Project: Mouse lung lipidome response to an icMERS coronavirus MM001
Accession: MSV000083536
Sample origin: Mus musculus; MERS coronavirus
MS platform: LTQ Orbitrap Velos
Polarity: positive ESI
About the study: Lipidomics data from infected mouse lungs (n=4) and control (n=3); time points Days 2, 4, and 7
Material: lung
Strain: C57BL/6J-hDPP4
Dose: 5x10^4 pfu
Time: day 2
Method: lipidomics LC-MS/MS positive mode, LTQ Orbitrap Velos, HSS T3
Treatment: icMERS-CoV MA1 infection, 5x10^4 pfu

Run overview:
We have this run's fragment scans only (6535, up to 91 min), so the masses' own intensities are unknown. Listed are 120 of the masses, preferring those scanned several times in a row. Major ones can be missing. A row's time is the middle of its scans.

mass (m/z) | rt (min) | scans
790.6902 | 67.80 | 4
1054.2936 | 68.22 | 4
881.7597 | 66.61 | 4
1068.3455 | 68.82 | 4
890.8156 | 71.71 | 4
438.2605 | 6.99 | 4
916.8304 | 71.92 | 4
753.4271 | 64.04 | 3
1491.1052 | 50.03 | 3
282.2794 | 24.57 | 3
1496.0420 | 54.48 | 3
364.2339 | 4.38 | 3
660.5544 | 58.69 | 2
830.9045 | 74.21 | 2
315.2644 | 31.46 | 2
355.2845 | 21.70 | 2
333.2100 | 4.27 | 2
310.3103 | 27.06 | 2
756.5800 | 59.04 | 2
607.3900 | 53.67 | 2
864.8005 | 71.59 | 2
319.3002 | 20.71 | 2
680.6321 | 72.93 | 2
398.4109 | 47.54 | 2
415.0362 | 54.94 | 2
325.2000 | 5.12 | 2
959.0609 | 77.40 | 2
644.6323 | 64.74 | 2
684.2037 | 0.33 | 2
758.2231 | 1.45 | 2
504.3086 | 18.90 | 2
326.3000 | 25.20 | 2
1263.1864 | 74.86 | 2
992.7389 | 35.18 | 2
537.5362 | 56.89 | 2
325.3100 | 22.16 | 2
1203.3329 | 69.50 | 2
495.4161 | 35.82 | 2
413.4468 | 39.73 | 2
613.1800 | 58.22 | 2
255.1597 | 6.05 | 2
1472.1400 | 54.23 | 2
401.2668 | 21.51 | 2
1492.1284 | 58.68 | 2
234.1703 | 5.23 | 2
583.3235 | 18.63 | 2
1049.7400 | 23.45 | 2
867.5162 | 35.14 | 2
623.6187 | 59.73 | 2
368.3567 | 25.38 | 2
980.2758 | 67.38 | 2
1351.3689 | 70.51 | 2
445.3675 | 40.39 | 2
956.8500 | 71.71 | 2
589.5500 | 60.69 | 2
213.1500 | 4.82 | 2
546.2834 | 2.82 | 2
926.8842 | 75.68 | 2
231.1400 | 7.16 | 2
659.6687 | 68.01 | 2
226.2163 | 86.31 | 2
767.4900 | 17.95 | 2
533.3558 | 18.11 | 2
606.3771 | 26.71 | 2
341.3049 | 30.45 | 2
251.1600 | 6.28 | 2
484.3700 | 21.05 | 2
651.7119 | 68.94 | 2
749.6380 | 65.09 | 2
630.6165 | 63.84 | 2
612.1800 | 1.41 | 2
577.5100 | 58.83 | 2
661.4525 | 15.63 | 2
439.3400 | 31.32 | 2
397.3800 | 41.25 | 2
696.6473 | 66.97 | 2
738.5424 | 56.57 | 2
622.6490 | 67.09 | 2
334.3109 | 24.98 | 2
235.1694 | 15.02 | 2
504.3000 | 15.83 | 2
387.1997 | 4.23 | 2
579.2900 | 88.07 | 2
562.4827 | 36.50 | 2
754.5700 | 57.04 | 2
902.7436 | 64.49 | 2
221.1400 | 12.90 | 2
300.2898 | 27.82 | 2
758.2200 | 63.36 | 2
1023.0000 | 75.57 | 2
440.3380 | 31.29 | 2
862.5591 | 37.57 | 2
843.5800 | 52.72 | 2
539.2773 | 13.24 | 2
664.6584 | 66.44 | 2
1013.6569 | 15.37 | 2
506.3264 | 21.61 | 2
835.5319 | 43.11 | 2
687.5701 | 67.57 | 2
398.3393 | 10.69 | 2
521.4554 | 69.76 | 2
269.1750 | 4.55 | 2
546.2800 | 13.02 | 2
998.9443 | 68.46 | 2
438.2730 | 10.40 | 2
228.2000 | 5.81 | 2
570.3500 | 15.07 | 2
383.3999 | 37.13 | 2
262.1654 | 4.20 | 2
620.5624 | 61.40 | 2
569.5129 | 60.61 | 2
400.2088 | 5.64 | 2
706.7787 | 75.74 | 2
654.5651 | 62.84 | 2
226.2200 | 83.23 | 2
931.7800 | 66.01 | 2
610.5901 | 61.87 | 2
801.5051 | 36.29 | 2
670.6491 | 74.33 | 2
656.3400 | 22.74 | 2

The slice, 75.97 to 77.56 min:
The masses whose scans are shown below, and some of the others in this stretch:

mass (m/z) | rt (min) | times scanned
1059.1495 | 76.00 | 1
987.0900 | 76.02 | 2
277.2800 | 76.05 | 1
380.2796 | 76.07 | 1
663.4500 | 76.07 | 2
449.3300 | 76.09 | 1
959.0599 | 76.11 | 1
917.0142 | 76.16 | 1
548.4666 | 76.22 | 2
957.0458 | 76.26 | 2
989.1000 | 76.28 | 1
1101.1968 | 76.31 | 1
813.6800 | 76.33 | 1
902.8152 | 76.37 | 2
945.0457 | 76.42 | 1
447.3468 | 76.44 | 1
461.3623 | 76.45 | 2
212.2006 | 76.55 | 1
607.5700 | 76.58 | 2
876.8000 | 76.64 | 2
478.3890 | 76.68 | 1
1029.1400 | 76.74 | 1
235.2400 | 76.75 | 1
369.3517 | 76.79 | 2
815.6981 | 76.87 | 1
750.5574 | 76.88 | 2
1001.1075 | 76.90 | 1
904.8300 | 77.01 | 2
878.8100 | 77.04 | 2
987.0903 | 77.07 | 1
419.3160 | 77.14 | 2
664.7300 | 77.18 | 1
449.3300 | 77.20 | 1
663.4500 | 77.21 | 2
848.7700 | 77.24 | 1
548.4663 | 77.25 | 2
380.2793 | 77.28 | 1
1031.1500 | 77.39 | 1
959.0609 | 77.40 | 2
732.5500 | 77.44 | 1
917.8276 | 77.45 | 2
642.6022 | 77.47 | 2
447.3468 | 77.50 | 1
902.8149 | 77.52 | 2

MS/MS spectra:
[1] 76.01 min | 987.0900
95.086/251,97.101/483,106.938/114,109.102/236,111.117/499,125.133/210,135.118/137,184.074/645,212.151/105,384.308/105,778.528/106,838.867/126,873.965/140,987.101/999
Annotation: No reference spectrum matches. No formula scored well. By mass alone: 135.118 C10H15+, 125.133 C9H17+, 111.117 C8H15+, 109.102 C8H13+, 97.101 C7H13+, 95.086 C7H11+.

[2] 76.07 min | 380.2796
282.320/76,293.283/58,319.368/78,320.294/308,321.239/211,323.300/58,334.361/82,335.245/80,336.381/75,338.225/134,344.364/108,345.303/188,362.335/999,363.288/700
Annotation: Ion formula probably C22H38NO4+. Much of the strong signal is not assigned to this ion.

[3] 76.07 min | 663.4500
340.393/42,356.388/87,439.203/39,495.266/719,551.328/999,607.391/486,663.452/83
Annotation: [M+H]+ of C42H63O4P; a weak lead is Tris(2,4-di-tert-butylphenyl)phosphate, CC(C)(C)c1ccc(OP(=O)(Oc2ccc(C(C)(C)C)cc2C(C)(C)C)Oc2ccc(C(C)(C)C)cc2C(C)(C)C)c(C(C)(C)C)c1 or something close to it. Estimated probability 0.67.
Candidates for C42H63O4P [M+H]+, with the chance of each: Tris(2,4-di-tert-butylphenyl)phosphate, CC(C)(C)c1ccc(OP(=O)(Oc2ccc(C(C)(C)C)cc2C(C)(C)C)Oc2ccc(C(C)(C)C)cc2C(C)(C)C)c(C(C)(C)C)c1 (0.49) | not listed (0.51)
Peak formulas, by exact mass: 663.452 = C42H64O4P+ precursor | 607.391 = C38H56O4P+ (loss of C4H8) | 551.328 = C34H48O4P+ (loss of C8H16) | 495.266 = C30H40O4P+ (loss of C12H24)

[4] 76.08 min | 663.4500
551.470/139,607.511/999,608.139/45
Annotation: Composition C42H64O4P+; not identified further. This scan alone may not settle the call. Much of the strong signal is not assigned to this ion.

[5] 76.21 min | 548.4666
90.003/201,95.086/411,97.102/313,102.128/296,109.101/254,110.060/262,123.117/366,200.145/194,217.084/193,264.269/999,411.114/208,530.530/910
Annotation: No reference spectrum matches. No formula scored well. By mass alone: 123.117 C9H15+, 109.101 C8H13+, 102.128 C6H16N+, 97.102 C7H13+, 95.086 C7H11+.

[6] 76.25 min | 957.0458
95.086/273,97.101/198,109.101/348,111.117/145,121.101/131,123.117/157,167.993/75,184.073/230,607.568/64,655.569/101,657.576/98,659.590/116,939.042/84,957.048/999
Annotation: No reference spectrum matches. No formula scored well. Precursor loses H2O to 939.042. By mass alone: 123.117 C9H15+, 121.101 C9H13+, 111.117 C8H15+, 109.101 C8H13+, 97.101 C7H13+, 95.086 C7H11+.

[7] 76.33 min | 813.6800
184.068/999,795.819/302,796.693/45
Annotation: Ion formula probably C47H94N2O6P+.

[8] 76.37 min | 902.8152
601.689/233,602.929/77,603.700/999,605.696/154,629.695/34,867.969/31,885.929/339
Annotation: Composition C57H108NO6+; not identified further.

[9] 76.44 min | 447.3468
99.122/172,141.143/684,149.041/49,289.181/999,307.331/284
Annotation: Ion C28H47O4+, likely [M+H]+ of C28H46O4; structure open. Much of the strong signal is not assigned to this ion.

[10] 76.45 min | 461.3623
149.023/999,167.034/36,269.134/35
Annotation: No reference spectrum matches. Ranked ion formulas (unconfirmed): C29H49O4+ 0.32.

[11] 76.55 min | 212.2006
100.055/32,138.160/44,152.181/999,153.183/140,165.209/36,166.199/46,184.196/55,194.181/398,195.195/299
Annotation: Ion formula probably C13H26NO+. Much of the strong signal is not assigned to this ion.

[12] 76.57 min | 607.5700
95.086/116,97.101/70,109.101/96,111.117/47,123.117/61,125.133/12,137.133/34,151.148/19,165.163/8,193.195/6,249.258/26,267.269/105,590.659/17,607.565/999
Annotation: Composition C39H75O4+; not identified further. Estimated probability 1.00.
Peak formulas, by exact mass: 607.565 = C39H75O4+ precursor | 267.269 = C18H35O+ | 249.258 = C18H33+ | 193.195 = C14H25+ | 165.163 = C12H21+ | 151.148 = C11H19+ | 137.133 = C10H17+ | 125.133 = C9H17+ | 123.117 = C9H15+ | 111.117 = C8H15+ | 109.101 = C8H13+ | 97.101 = C7H13+ | 95.086 = C7H11+

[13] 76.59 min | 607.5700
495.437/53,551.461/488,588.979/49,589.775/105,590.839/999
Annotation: Composition C39H75O4+; not identified further. This scan alone may not settle the call.

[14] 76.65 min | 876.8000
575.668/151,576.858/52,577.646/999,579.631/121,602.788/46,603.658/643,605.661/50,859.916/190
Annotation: Composition C55H106NO6+; not identified further. This scan alone may not settle the call.

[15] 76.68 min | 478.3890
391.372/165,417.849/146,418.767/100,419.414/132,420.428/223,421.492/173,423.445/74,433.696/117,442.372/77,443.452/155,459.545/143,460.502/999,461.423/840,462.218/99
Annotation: Ion formula probably C29H52NO4+. This scan alone may not settle the call. Much of the strong signal is not assigned to this ion.

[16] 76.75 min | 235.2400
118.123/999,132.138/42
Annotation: Composition C12H31N2O2+; not identified further. Estimated probability 0.97.
Peak formulas, by exact mass: 132.138 = C7H18NO+ (loss of C5H13NO) | 118.123 = C6H16NO+ (loss of C6H15NO)

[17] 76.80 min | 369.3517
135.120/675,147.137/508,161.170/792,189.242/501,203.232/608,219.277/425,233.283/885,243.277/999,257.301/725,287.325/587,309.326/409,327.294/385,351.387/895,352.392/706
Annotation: Composition C27H45+; not identified further. This scan alone may not settle the call. Much of the strong signal is not assigned to this ion.

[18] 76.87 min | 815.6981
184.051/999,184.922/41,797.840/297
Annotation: A weak lead: SM 42:1;O2, C47H95N2O6P, [M+H]+. Estimated probability 0.59.

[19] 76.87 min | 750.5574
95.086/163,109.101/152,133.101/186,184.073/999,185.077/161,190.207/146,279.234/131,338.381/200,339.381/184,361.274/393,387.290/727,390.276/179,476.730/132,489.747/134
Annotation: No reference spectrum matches. No formula scored well. By mass alone: 109.101 C8H13+, 95.086 C7H11+.

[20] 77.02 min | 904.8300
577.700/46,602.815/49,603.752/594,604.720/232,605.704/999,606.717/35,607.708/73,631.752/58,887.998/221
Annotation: Ion formula probably C57H110NO6+. This scan alone may not settle the call.

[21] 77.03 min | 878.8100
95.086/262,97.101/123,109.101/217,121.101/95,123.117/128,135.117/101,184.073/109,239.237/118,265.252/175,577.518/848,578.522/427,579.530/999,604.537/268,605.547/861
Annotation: Composition C55H108NO6+; not identified further. Estimated probability 1.00. Likely class: Glycerolipids.
Peak formulas, by exact mass: 605.547 = C39H73O4+ | 577.518 = C37H69O4+ | 265.252 = C18H33O+ | 239.237 = C16H31O+ | 135.117 = C10H15+ | 123.117 = C9H15+ | 121.101 = C9H13+ | 109.101 = C8H13+ | 97.101 = C7H13+ | 95.086 = C7H11+

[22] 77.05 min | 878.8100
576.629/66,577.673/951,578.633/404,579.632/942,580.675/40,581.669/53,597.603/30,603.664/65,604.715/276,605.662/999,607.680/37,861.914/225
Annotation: Composition C55H108NO6+; not identified further. Estimated probability 0.97. Likely class: Glycerolipids. This scan alone may not settle the call.
Peak formulas, by exact mass: 605.662 = C42H85O+

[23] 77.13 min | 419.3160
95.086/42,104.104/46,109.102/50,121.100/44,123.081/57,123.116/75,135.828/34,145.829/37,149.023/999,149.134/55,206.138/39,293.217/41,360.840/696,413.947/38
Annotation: Ion C26H43O4+, likely [M+H]+ of C26H42O4; structure open. Estimated probability 0.85.
Peak formulas, by exact mass: 149.134 = C11H17+ | 149.023 = C8H5O3+ | 123.116 = C9H15+ | 123.081 = C8H11O+ | 121.100 = C9H13+ | 109.102 = C8H13+ | 95.086 = C7H11+

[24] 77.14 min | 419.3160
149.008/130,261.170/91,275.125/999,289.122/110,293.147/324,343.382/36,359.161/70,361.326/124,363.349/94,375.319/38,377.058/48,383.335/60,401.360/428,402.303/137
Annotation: Ion formula probably C26H43O4+. This scan alone may not settle the call. Much of the strong signal is not assigned to this ion.

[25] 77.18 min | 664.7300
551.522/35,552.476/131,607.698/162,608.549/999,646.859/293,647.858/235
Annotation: Likely inorganic or metal-containing ion. Estimated probability 0.80.

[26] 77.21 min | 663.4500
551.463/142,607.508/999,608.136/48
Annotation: Composition C42H64O4P+; not identified further. This scan alone may not settle the call. Much of the strong signal is not assigned to this ion.

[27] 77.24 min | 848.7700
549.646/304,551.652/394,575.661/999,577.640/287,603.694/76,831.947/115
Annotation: Ion formula probably C53H102NO6+.

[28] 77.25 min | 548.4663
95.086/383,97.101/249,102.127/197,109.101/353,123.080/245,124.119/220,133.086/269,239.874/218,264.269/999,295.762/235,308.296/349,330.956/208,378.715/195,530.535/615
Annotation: Ion formula probably C34H62NO4+.

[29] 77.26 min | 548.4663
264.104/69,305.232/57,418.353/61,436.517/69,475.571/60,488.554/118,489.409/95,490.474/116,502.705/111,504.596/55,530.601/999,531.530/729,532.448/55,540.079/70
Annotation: Ion formula probably C34H62NO4+. This scan alone may not settle the call.

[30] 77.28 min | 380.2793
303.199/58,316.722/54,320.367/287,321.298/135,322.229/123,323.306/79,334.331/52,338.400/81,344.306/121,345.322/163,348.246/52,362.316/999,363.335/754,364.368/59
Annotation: Ion formula probably C22H38NO4+. Much of the strong signal is not assigned to this ion.

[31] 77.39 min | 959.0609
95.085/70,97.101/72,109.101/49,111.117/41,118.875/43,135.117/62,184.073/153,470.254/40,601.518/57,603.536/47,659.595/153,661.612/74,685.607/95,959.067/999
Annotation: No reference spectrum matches. No formula scored well. By mass alone: 135.117 C10H15+, 111.117 C8H15+, 109.101 C8H13+, 97.101 C7H13+, 95.085 C7H11+.

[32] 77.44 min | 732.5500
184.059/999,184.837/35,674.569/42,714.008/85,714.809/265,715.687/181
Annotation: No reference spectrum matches. Ranked ion formulas (unconfirmed): C40H79NO8P+ 0.11.

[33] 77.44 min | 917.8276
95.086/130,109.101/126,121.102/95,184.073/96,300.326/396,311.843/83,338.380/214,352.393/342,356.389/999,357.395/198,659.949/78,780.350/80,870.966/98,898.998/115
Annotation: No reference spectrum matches. No formula scored well. By mass alone: 121.102 C9H13+, 109.101 C8H13+, 95.086 C7H11+.

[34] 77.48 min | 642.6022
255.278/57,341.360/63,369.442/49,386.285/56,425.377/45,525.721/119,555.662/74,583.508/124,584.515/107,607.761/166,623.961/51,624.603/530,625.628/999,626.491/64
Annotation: Ion formula probably C39H80NO5+.

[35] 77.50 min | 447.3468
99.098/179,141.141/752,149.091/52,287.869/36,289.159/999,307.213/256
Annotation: Ion formula probably C28H47O4+. This scan alone may not settle the call. Much of the strong signal is not assigned to this ion.

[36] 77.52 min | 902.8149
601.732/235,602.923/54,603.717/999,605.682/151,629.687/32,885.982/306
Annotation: Ion formula probably C57H108NO6+.

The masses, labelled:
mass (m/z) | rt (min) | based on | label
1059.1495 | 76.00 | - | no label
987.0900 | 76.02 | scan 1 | no label
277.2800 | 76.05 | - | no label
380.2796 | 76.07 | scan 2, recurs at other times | tentatively C22H38NO4+ (the spectrum may be mixed) (perhaps background, or a peak's tail)
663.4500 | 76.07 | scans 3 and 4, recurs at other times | tentatively Tris(2,4-di-tert-butylphenyl)phosphate or an isomer, C42H63O4P [M+H]+, usually a lab contaminant (perhaps background, or a peak's tail)
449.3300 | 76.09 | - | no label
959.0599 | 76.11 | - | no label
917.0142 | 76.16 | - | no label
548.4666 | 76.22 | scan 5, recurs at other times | no label (perhaps background, or a peak's tail)
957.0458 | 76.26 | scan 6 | no label
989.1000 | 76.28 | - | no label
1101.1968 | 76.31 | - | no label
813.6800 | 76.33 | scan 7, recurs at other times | tentatively C47H94N2O6P+ (perhaps background, or a peak's tail)
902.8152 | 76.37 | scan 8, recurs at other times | probably C57H108NO6+ (perhaps background, or a peak's tail)
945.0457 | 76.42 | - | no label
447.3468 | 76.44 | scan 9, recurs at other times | probably C28H46O4 [M+H]+ (the spectrum may be mixed) (perhaps background, or a peak's tail)
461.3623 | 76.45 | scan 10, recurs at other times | no label (perhaps background, or a peak's tail)
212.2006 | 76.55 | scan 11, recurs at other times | tentatively C13H26NO+ (the spectrum may be mixed) (perhaps background, or a peak's tail)
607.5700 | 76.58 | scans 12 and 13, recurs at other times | C39H75O4+ (perhaps background, or a peak's tail)
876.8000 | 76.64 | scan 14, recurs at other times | probably C55H106NO6+ (perhaps background, or a peak's tail)
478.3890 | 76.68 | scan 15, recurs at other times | tentatively C29H52NO4+ (the spectrum may be mixed) (perhaps background, or a peak's tail)
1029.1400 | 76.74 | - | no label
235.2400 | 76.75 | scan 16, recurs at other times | C12H31N2O2+ (perhaps background, or a peak's tail)
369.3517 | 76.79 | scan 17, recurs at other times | probably C27H45+ (the spectrum may be mixed) (perhaps background, or a peak's tail)
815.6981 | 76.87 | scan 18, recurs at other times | tentatively SM 42:1;O2, C47H95N2O6P [M+H]+ (perhaps background, or a peak's tail)
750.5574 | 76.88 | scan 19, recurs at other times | no label (perhaps background, or a peak's tail)
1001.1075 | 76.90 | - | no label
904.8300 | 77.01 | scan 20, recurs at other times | tentatively C57H110NO6+ (perhaps background, or a peak's tail)
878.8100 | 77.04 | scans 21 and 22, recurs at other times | C55H108NO6+ (perhaps background, or a peak's tail)
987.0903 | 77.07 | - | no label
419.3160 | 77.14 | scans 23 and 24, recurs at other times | probably C26H42O4 [M+H]+ (perhaps background, or a peak's tail)
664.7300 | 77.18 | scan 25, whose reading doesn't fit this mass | no label
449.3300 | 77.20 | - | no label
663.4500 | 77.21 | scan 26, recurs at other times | probably C42H64O4P+ (the spectrum may be mixed) (perhaps background, or a peak's tail)
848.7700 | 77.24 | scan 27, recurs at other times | tentatively C53H102NO6+ (perhaps background, or a peak's tail)
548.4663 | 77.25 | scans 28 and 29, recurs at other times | tentatively C34H62NO4+ (perhaps background, or a peak's tail)
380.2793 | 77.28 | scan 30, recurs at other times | tentatively C22H38NO4+ (the spectrum may be mixed) (perhaps background, or a peak's tail)
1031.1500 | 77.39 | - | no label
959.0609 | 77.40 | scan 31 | no label
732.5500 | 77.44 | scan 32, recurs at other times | no label (perhaps background, or a peak's tail)
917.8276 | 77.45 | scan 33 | no label
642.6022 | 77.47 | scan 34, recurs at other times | tentatively C39H80NO5+ (perhaps background, or a peak's tail)
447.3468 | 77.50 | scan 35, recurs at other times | tentatively C28H47O4+ (the spectrum may be mixed) (perhaps background, or a peak's tail)
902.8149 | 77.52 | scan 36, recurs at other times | tentatively C57H108NO6+ (perhaps background, or a peak's tail)